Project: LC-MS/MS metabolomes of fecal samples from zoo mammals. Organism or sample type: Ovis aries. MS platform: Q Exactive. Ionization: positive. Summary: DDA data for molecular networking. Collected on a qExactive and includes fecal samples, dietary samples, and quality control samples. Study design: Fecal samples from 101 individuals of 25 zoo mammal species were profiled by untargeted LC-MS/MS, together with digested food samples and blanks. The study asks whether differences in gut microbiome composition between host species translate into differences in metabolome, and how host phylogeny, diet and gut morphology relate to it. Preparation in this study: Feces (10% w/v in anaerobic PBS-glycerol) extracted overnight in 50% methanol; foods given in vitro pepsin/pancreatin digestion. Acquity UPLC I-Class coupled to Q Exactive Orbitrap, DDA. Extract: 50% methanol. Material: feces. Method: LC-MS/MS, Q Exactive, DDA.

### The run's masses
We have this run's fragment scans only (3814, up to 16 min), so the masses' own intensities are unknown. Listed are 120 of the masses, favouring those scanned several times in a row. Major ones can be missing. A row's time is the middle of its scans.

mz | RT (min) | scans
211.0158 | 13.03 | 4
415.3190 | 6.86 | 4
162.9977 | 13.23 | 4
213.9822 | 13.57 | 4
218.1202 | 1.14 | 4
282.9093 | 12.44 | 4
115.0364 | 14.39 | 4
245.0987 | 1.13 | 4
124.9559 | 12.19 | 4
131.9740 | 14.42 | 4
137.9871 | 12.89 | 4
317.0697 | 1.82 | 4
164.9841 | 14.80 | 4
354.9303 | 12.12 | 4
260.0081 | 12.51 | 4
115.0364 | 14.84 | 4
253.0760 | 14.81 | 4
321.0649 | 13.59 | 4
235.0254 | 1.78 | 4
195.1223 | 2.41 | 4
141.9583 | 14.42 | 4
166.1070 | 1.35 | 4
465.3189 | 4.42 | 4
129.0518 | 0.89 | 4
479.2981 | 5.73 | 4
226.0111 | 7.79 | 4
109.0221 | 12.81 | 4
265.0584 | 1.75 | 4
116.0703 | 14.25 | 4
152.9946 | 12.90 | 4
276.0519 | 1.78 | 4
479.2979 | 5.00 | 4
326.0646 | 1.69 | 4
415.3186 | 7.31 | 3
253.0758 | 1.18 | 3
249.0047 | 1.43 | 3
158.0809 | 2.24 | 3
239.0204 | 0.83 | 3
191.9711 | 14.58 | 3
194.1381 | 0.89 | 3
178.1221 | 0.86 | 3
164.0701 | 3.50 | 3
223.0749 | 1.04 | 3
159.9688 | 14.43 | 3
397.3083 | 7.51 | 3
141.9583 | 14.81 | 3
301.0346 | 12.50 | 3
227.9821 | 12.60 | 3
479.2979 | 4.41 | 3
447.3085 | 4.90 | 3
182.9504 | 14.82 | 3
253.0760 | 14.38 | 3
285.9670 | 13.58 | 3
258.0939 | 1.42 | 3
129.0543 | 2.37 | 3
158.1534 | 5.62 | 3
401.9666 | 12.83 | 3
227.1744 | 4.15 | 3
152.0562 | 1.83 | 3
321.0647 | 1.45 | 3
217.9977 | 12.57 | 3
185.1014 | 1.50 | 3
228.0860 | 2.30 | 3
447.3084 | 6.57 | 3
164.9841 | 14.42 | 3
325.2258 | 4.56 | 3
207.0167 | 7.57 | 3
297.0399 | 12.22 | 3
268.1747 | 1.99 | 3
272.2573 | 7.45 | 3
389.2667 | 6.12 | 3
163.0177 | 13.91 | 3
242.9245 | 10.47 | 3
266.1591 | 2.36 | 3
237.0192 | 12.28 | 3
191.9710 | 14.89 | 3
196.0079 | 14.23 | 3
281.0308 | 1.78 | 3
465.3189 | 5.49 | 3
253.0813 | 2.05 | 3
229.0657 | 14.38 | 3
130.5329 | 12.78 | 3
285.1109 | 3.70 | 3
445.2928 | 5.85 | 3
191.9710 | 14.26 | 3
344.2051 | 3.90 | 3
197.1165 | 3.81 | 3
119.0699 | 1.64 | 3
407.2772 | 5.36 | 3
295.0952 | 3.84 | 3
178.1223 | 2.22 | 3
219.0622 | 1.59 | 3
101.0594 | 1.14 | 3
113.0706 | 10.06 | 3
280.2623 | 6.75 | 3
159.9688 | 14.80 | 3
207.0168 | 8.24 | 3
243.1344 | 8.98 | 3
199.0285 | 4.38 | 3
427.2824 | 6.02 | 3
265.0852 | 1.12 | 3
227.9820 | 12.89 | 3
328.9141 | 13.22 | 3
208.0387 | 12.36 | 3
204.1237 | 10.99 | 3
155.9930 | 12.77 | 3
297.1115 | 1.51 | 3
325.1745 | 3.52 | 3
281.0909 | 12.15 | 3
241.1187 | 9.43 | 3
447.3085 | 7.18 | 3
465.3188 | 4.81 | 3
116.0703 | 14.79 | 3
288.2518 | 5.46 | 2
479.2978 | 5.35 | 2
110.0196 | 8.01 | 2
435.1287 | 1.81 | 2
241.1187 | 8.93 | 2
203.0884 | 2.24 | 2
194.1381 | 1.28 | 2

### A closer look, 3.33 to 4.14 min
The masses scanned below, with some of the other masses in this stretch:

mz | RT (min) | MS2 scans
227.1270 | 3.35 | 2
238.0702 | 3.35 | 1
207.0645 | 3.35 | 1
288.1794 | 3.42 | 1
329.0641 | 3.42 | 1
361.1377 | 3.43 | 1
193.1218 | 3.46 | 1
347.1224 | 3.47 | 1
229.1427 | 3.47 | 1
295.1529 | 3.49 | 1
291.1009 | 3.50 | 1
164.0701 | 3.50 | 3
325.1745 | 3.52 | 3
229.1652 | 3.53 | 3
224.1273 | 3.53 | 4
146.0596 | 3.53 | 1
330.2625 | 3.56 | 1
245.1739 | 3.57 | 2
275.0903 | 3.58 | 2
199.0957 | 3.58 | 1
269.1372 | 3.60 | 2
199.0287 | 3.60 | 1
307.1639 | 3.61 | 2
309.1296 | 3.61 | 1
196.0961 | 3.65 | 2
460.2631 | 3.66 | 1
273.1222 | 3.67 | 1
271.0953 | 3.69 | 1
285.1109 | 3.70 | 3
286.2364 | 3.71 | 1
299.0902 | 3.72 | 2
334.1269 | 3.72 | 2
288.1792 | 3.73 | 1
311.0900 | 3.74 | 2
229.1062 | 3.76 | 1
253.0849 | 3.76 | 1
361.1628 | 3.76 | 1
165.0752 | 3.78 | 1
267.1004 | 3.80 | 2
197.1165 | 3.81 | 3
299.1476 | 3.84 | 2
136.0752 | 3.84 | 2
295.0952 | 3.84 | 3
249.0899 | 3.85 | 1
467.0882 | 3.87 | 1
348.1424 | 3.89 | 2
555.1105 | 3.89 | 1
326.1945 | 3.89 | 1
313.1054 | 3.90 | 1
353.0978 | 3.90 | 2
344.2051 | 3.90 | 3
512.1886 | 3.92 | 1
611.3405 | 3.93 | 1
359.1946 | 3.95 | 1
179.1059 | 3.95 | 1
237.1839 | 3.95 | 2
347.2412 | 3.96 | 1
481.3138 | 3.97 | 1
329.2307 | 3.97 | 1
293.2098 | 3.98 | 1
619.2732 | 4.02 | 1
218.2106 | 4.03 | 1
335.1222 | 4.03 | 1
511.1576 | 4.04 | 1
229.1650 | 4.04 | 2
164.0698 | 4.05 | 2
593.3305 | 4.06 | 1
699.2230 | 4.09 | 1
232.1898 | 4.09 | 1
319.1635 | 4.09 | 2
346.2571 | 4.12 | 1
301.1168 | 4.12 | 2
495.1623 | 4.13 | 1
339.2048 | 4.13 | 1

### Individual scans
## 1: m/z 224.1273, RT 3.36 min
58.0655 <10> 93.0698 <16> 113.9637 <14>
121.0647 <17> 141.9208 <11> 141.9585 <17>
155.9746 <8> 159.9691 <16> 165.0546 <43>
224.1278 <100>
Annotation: Composition C12H18NO3+; not identified further.
Annotated peaks:
58.0655 C3H8N+ (C9H10O3 lost)
93.0698 C7H9+ (C5H9NO3 lost)
121.0647 C8H9O+ (C4H9NO2 lost)
165.0546 C9H9O3+ (C3H9N lost)
224.1278 precursor

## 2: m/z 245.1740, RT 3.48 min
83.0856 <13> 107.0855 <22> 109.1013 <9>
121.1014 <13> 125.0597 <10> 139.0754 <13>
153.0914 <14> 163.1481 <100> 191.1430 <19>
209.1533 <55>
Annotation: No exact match. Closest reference: 3-hydroxylauric acid, CCCCCCCCCC(O)CC(=O)O ([M+H]+ 217.1798), shifted by +27.9949 (+CO). Formula C13H24O4, [M+H]+. The link is tentative.
Annotated peaks:
83.0856 C6H11+ (C7H14O4 lost)
107.0855 C8H11+
109.1013 C8H13+ (C5H12O4 lost)
121.1014 C9H13+
125.0597 C7H9O2+
163.1481 C12H19+
191.1430 C13H19O+ (3 H2O lost)
209.1533 C13H21O2+ (2 H2O lost)

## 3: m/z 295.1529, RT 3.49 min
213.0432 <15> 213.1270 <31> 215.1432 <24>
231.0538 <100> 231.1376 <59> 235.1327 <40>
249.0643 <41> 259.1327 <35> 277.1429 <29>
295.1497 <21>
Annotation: Likely formula C16H22O5 ([M+H]+, ion C16H23O5+).
Annotated peaks:
213.1270 C15H17O+
215.1432 C15H19O+ (CH4O4 lost)
231.1376 C15H19O2+ (CH2O2 + H2O lost)
235.1327 C14H19O3+ (C2H4O2 lost)
259.1327 C16H19O3+ (2 H2O lost)
277.1429 C16H21O4+ (H2O lost)

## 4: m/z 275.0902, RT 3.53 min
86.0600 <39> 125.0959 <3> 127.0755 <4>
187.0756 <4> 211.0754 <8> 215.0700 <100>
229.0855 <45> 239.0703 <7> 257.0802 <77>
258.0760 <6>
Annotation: Likely formula C15H14O5 ([M+H]+, ion C15H15O5+).
Annotated peaks:
187.0756 C12H11O2+ (C3H4O3 lost)
211.0754 C14H11O2+ (CH2O2 + H2O lost)
215.0700 C13H11O3+ (C2H4O2 lost)
229.0855 C14H13O3+ (CH2O2 lost)
239.0703 C15H11O3+ (2 H2O lost)
257.0802 C15H13O4+ (H2O lost)

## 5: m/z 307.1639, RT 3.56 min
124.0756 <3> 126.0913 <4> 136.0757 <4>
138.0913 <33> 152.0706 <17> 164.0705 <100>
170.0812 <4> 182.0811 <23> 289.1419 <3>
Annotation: Composition C16H23N2O4+; not identified further.
Annotated peaks:
126.0913 C7H12NO+ (C9H11NO3 lost)
138.0913 C8H12NO+ (C8H11NO3 lost)
152.0706 C8H10NO2+ (C8H13NO2 lost)
164.0705 C9H10NO2+ (C7H13NO2 lost)
182.0811 C9H12NO3+ (C7H11NO lost)

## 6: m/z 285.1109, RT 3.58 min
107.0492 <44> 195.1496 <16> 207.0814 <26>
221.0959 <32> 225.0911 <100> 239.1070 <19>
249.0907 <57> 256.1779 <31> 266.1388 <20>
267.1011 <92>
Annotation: Likely formula C17H16O4 ([M+H]+, ion C17H17O4+).
Annotated peaks:
107.0492 C7H7O+ (C10H10O3 lost)
221.0959 C16H13O+ (CH2O2 + H2O lost)
225.0911 C15H13O2+ (C2H4O2 lost)
239.1070 C16H15O2+ (CH2O2 lost)
249.0907 C17H13O2+ (2 H2O lost)
267.1011 C17H15O3+ (H2O lost)

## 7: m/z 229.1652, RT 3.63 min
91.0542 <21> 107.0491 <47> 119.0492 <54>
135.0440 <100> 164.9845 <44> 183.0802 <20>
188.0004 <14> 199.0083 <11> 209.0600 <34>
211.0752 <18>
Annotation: Tentative composition C10H21N4O2+. This spectrum alone may not be enough to confirm it. Much of the strong signal is not assigned to this ion.

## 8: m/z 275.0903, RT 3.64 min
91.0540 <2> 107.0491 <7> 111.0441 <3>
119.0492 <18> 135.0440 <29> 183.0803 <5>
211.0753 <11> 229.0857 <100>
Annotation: Likely formula C15H14O5 ([M+H]+, ion C15H15O5+). Likely class: Stilbenes.
Annotated peaks:
107.0491 C7H7O+ (C8H8O4 lost)
119.0492 C8H7O+ (C7H8O4 lost)
135.0440 C8H7O2+ (C7H8O3 lost)
183.0803 C13H11O+ (C2H4O4 lost)
211.0753 C14H11O2+ (CH2O2 + H2O lost)
229.0857 C14H13O3+ (CH2O2 lost)

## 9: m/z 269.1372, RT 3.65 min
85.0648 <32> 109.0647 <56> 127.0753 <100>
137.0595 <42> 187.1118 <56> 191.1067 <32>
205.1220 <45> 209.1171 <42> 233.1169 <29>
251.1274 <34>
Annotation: Composition C14H21O5+; not identified further.
Annotated peaks:
85.0648 C5H9O+ (C9H12O4 lost)
109.0647 C7H9O+ (C7H12O4 lost)
127.0753 C7H11O2+ (C7H10O3 lost)
137.0595 C8H9O2+ (C6H12O3 lost)
187.1118 C13H15O+
191.1067 C12H15O2+ (C2H6O3 lost)
205.1220 C13H17O2+ (CH2O2 + H2O lost)
209.1171 C12H17O3+ (C2H4O2 lost)
233.1169 C14H17O3+ (2 H2O lost)
251.1274 C14H19O4+ (H2O lost)

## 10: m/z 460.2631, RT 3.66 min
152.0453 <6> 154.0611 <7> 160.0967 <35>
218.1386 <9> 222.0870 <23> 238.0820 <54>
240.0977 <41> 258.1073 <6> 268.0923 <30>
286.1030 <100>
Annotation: By mass alone: 160.0967 C7H14NO3+, 154.0611 C6H8N3O2+, 152.0453 C6H6N3O2+. Formula: undetermined. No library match.

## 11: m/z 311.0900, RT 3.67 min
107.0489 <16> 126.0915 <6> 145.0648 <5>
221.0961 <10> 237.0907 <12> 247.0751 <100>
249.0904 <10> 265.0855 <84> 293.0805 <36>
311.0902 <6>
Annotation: Composition C18H15O5+; not identified further.
Annotated peaks:
107.0489 C7H7O+
145.0648 C10H9O+ (C8H6O4 lost)
221.0961 C16H13O+ (C2H2O4 lost)
237.0907 C16H13O2+ (C2H2O3 lost)
247.0751 C17H11O2+ (CH2O2 + H2O lost)
249.0904 C17H13O2+ (CH2O3 lost)
265.0855 C17H13O3+ (CH2O2 lost)
293.0805 C18H13O4+ (H2O lost)
311.0902 precursor

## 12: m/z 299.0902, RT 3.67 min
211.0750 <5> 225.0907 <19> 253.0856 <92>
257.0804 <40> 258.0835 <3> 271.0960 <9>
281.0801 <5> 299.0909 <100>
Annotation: Composition C17H15O5+; not identified further.
Annotated peaks:
211.0750 C14H11O2+ (C3H4O3 lost)
225.0907 C15H13O2+ (C2H2O3 lost)
253.0856 C16H13O3+ (CH2O2 lost)
257.0804 C15H13O4+ (C2H2O lost)
271.0960 C16H15O4+ (CO lost)
281.0801 C17H13O4+ (H2O lost)
299.0909 precursor

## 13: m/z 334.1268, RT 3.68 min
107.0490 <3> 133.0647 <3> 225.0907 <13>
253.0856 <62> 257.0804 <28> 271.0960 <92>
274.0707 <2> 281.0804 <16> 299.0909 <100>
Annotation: Composition C17H20NO6+; not identified further.
Annotated peaks:
225.0907 C15H13O2+ (C2H7NO4 lost)
253.0856 C16H13O3+
257.0804 C15H13O4+ (C2H7NO2 lost)
271.0960 C16H15O4+ (CH5NO2 lost)
281.0804 C17H13O4+ (2 H2O + NH3 lost)
299.0909 C17H15O5+ (H2O + NH3 lost)

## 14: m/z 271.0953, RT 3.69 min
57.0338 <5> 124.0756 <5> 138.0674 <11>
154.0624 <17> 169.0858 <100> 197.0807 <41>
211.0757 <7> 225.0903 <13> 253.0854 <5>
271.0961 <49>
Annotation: Composition C16H15O4+; not identified further.

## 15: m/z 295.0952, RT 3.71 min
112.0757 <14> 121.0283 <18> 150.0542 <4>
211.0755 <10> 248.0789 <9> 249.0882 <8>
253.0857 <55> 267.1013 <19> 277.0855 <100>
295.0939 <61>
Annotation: Neutral losses: H2O to 277.0855, CO to 267.1013, C2H2O to 253.0857. By mass alone: 112.0757 C6H10NO+. Formula: undetermined. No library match.

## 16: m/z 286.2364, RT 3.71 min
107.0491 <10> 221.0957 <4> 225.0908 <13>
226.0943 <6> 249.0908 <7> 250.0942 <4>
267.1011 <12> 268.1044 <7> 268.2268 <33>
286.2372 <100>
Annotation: Likely formula C16H31NO3 ([M+H]+, ion C16H32NO3+).

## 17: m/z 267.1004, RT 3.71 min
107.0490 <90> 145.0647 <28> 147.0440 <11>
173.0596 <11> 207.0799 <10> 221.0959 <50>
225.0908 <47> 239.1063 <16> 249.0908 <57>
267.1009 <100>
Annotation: Composition C17H15O3+; not identified further.
Annotated peaks:
107.0490 C7H7O+ (C10H8O2 lost)
145.0647 C10H9O+ (C7H6O2 lost)
147.0440 C9H7O2+ (C8H8O lost)
173.0596 C11H9O2+ (C6H6O lost)
207.0799 C15H11O+ (C2H4O2 lost)
221.0959 C16H13O+ (CH2O2 lost)
225.0908 C15H13O2+ (C2H2O lost)
239.1063 C16H15O2+ (CO lost)
249.0908 C17H13O2+ (H2O lost)
267.1009 precursor

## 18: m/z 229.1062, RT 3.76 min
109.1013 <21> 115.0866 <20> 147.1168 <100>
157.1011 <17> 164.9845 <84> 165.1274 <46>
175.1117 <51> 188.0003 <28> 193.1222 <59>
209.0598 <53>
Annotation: Composition C11H17O5+; not identified further. This scan alone may not settle the call. Much of the strong signal is not assigned to this ion.

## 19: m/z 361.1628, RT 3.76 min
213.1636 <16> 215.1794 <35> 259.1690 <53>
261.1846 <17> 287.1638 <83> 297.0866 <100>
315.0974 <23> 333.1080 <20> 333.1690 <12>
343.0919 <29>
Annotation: Composition C20H25O6+; not identified further.
Annotated peaks:
213.1636 C16H21+ (C4H4O6 lost)
215.1794 C16H23+ (C4H2O6 lost)
259.1690 C17H23O2+ (C3H2O4 lost)
261.1846 C17H25O2+ (C3O4 lost)
287.1638 C18H23O3+ (C2H2O3 lost)
333.1690 C19H25O5+ (CO lost)

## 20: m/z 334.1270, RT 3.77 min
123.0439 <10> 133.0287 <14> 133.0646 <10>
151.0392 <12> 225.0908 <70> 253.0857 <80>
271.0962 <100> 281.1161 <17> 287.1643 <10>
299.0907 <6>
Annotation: Likely formula C17H16O6 ([M+NH4]+, ion C17H20NO6+).
Annotated peaks:
123.0439 C7H7O2+
133.0287 C8H5O2+
133.0646 C9H9O+
151.0392 C8H7O3+ (C9H13NO3 lost)
225.0908 C15H13O2+ (C2H7NO4 lost)
253.0857 C16H13O3+
271.0962 C16H15O4+ (CH5NO2 lost)
299.0907 C17H15O5+ (H2O + NH3 lost)

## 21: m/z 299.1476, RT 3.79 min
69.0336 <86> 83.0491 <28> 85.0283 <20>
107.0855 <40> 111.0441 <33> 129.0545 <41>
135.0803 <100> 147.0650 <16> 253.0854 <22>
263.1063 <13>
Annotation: Likely formula C15H22O6 ([M+H]+, ion C15H23O6+).
Annotated peaks:
69.0336 C4H5O+
83.0491 C5H7O+
85.0283 C4H5O2+
107.0855 C8H11+ (C7H12O6 lost)
111.0441 C6H7O2+ (C9H16O4 lost)
129.0545 C6H9O3+ (C9H14O3 lost)
135.0803 C9H11O+ (C6H12O5 lost)
147.0650 C6H11O4+ (C9H12O2 lost)
Ranked candidates for C15H22O6 [M+H]+:
Cc1ccc(C2OCC(O)C(C(O)C(O)CO)O2)cc1C 0.14
Cc1ccc(C2OC(CO)C(O)C(C(O)CO)O2)cc1C 0.11
Cc1ccc(C2OCC(O)C(C(O)C(O)CO)O2)c(C)c1 0.05
none of these 0.70

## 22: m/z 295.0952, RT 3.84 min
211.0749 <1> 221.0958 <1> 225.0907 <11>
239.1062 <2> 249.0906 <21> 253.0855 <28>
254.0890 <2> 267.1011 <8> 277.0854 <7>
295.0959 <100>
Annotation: Composition C18H15O4+; not identified further.
Annotated peaks:
211.0749 C14H11O2+ (C4H4O2 lost)
221.0958 C16H13O+ (C2H2O3 lost)
225.0907 C15H13O2+ (C3H2O2 lost)
239.1062 C16H15O2+ (C2O2 lost)
249.0906 C17H13O2+ (CH2O2 lost)
253.0855 C16H13O3+ (C2H2O lost)
267.1011 C17H15O3+ (CO lost)
277.0854 C18H13O3+ (H2O lost)
295.0959 precursor

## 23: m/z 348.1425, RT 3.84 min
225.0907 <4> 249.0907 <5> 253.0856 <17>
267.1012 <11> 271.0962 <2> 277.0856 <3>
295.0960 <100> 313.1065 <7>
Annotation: Composition C18H22NO6+; not identified further.
Annotated peaks:
225.0907 C15H13O2+ (C3H9NO4 lost)
249.0907 C17H13O2+
253.0856 C16H13O3+
267.1012 C17H15O3+
295.0960 C18H15O4+ (2 H2O + NH3 lost)
313.1065 C18H17O5+ (H2O + NH3 lost)

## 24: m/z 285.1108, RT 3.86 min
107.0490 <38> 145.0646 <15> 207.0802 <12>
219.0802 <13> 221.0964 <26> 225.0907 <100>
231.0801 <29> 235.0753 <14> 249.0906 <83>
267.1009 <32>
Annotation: Composition C17H17O4+; not identified further.
Annotated peaks:
107.0490 C7H7O+ (C10H10O3 lost)
145.0646 C10H9O+ (C7H8O3 lost)
207.0802 C15H11O+ (C2H6O3 lost)
219.0802 C16H11O+
221.0964 C16H13O+ (CH2O2 + H2O lost)
225.0907 C15H13O2+ (C2H4O2 lost)
231.0801 C17H11O+ (3 H2O lost)
235.0753 C16H11O2+
249.0906 C17H13O2+ (2 H2O lost)
267.1009 C17H15O3+ (H2O lost)

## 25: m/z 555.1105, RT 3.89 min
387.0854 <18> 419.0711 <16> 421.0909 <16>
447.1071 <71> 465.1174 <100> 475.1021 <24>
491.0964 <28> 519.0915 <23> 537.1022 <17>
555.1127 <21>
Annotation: Tentative composition C27H23O13+.
Annotated peaks:
387.0854 C23H15O6+ (C4H8O7 lost)
421.0909 C23H17O8+ (C4H6O5 lost)
447.1071 C25H19O8+ (C2H4O5 lost)
465.1174 C25H21O9+ (C2H2O4 lost)
475.1021 C26H19O9+ (CH4O4 lost)
491.0964 C26H19O10+ (CH2O2 + H2O lost)
519.0915 C27H19O11+ (2 H2O lost)
537.1022 C27H21O12+ (H2O lost)
555.1127 precursor

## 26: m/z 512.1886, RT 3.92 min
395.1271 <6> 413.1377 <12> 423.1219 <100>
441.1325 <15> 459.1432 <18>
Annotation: Formula candidates: C27H30NO9+, score 0.84. Under C27H30NO9+: peaks explained: 459.1432 C27H23O7+, 441.1325 C27H21O6+, 423.1219 C27H19O5+, 413.1377 C26H21O5+, 395.1271 C26H19O4+. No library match.

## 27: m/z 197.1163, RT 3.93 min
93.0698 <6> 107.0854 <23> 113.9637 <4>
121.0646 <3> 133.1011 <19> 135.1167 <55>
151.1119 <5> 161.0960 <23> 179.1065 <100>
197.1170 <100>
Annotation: Putatively Loliolide (C11H16O3, [M+H]+): CC1(C)CC(O)CC2(C)OC(=O)C=C12. (Organoheterocyclic compounds > Benzofurans).
Annotated peaks:
93.0698 C7H9+ (C4H8O3 lost)
107.0854 C8H11+ (C3H6O3 lost)
121.0646 C8H9O+ (C3H8O2 lost)
133.1011 C10H13+ (CH2O2 + H2O lost)
135.1167 C10H15+ (CH2O3 lost)
151.1119 C10H15O+ (CH2O2 lost)
161.0960 C11H13O+ (2 H2O lost)
179.1065 C11H15O2+ (H2O lost)
197.1170 precursor

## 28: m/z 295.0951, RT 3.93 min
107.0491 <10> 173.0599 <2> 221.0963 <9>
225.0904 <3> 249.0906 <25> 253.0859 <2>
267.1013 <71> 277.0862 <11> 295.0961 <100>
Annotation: Composition C18H15O4+; not identified further.
Annotated peaks:
107.0491 C7H7O+ (C11H8O3 lost)
221.0963 C16H13O+ (C2H2O3 lost)
249.0906 C17H13O2+ (CH2O2 lost)
267.1013 C17H15O3+ (CO lost)
277.0862 C18H13O3+ (H2O lost)
295.0961 precursor

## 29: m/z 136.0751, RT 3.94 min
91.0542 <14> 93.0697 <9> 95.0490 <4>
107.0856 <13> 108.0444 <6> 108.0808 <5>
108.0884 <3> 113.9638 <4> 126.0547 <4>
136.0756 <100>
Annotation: Composition C8H10NO+; not identified further.
Annotated peaks:
91.0542 C7H7+ (CH3NO lost)
93.0697 C7H9+ (HNCO lost)
95.0490 C6H7O+ (C2H3N lost)
108.0444 C6H6NO+ (C2H4 lost)
108.0808 C7H10N+ (CO lost)
136.0756 precursor

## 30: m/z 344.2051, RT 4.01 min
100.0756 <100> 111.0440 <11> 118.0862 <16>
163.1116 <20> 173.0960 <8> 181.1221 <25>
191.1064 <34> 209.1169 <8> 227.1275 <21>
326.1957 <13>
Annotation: Likely formula C17H29NO6 ([M+H]+, ion C17H30NO6+).
Annotated peaks:
100.0756 C5H10NO+
111.0440 C6H7O2+
118.0862 C5H12NO2+
163.1116 C11H15O+ (C6H15NO5 lost)
173.0960 C12H13O+
181.1221 C11H17O2+ (C6H13NO4 lost)
209.1169 C12H17O3+ (C5H13NO3 lost)
227.1275 C12H19O4+ (C5H11NO2 lost)
326.1957 C17H28NO5+ (H2O lost)

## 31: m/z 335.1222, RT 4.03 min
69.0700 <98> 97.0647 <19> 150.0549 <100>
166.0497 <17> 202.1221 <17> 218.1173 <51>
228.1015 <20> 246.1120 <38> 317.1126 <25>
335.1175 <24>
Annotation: Composition C16H19N2O6+; not identified further.
Annotated peaks:
69.0700 C5H9+
97.0647 C6H9O+
150.0549 C8H8NO2+ (C8H11NO4 lost)
166.0497 C8H8NO3+ (C8H11NO3 lost)
202.1221 C13H16NO+ (C3H3NO5 lost)
218.1173 C13H16NO2+ (C3H3NO4 lost)
228.1015 C14H14NO2+ (C2H5NO4 lost)
246.1120 C14H16NO3+ (C2H3NO3 lost)
317.1126 C16H17N2O5+ (H2O lost)

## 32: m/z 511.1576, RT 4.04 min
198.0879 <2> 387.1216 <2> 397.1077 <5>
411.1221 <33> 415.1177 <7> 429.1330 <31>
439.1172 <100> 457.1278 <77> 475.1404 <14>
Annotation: Tentative composition C27H27O10+.
Annotated peaks:
397.1077 C25H17O5+
411.1221 C26H19O5+
415.1177 C25H19O6+
429.1330 C26H21O6+
439.1172 C27H19O6+
457.1278 C27H21O7+ (3 H2O lost)
475.1404 C27H23O8+ (2 H2O lost)

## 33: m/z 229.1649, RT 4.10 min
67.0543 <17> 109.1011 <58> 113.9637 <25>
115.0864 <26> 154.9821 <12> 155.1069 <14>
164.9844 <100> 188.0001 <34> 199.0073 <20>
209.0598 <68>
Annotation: Composition C10H21N4O2+; not identified further. This scan alone may not settle the call. Much of the strong signal is not assigned to this ion.

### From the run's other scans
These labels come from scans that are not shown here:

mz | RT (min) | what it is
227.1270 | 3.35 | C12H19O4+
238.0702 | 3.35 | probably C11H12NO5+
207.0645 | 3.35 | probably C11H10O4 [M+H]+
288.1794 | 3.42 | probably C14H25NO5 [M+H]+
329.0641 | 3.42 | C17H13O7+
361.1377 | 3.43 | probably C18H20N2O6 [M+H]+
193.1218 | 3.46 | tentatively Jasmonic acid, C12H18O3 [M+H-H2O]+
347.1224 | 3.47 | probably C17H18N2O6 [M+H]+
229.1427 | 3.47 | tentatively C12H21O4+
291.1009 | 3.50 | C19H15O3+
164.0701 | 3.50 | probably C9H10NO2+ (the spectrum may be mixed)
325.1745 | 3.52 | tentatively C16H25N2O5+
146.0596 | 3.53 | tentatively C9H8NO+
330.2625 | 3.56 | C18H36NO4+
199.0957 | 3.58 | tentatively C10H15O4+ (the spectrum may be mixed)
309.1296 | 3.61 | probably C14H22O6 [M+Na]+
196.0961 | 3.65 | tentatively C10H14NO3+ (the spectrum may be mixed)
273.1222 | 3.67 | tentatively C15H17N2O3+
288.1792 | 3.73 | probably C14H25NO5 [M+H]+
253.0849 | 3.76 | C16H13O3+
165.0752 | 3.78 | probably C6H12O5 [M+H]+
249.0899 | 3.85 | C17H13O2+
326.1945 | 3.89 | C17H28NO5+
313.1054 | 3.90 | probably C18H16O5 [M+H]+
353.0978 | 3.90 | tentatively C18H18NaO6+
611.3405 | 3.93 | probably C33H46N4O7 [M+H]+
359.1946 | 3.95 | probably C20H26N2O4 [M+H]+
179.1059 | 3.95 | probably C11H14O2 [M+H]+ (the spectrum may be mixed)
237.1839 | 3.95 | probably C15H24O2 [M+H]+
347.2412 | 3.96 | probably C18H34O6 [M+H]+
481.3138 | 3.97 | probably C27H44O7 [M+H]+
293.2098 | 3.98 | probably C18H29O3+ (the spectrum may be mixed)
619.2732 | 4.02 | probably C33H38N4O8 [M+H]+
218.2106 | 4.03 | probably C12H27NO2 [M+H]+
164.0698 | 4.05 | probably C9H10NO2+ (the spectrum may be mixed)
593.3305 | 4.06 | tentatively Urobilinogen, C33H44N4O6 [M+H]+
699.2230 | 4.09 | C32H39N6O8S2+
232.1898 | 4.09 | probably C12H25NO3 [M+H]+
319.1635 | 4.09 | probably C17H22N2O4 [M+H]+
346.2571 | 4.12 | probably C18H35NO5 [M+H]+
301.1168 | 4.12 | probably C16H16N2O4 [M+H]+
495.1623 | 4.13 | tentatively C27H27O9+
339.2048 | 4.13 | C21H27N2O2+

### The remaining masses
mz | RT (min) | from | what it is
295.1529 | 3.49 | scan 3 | probably C16H22O5 [M+H]+
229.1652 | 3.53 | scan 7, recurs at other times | tentatively C10H21N4O2+ (the spectrum may be mixed) (perhaps background, or a peak's tail)
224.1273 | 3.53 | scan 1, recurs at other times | C12H18NO3+ (perhaps background, or a peak's tail)
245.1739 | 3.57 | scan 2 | probably C13H24O4 [M+H]+
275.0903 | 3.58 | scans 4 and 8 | probably C15H14O5 [M+H]+
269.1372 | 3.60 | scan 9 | C14H21O5+
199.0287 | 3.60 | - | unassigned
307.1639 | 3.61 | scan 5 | C16H23N2O4+
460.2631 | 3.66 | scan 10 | unassigned
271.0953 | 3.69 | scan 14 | probably C16H15O4+
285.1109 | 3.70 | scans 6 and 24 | probably C17H16O4 [M+H]+
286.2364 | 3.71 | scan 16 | probably C16H31NO3 [M+H]+
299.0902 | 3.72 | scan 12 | C17H15O5+
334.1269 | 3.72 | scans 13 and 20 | probably C17H16O6 [M+NH4]+
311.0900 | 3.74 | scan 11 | C18H15O5+
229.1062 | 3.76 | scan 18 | probably C11H17O5+ (the spectrum may be mixed)
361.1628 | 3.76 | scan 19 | C20H25O6+
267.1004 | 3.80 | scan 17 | C17H15O3+
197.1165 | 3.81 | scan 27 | putatively Loliolide, C11H16O3 [M+H]+
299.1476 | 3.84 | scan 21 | probably C15H22O6 [M+H]+
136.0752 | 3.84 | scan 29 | C8H10NO+
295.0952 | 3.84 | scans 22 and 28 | C18H15O4+
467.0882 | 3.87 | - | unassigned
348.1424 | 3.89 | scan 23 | C18H22NO6+
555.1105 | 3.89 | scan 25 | tentatively C27H23O13+
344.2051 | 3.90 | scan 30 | probably C17H29NO6 [M+H]+
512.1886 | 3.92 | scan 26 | unassigned
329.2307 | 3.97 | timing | probably [M+H-H2O]+ of the molecule that gives 347.2412 (C18H34O6)
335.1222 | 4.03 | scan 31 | C16H19N2O6+
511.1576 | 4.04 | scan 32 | tentatively C27H27O10+
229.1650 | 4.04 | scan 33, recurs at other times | probably C10H21N4O2+ (the spectrum may be mixed) (perhaps background, or a peak's tail)

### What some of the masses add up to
- At 3.96 min, 2 masses probably come from one molecule, C18H34O6: 347.2412 [M+H]+ and 329.2307 [M+H-H2O]+.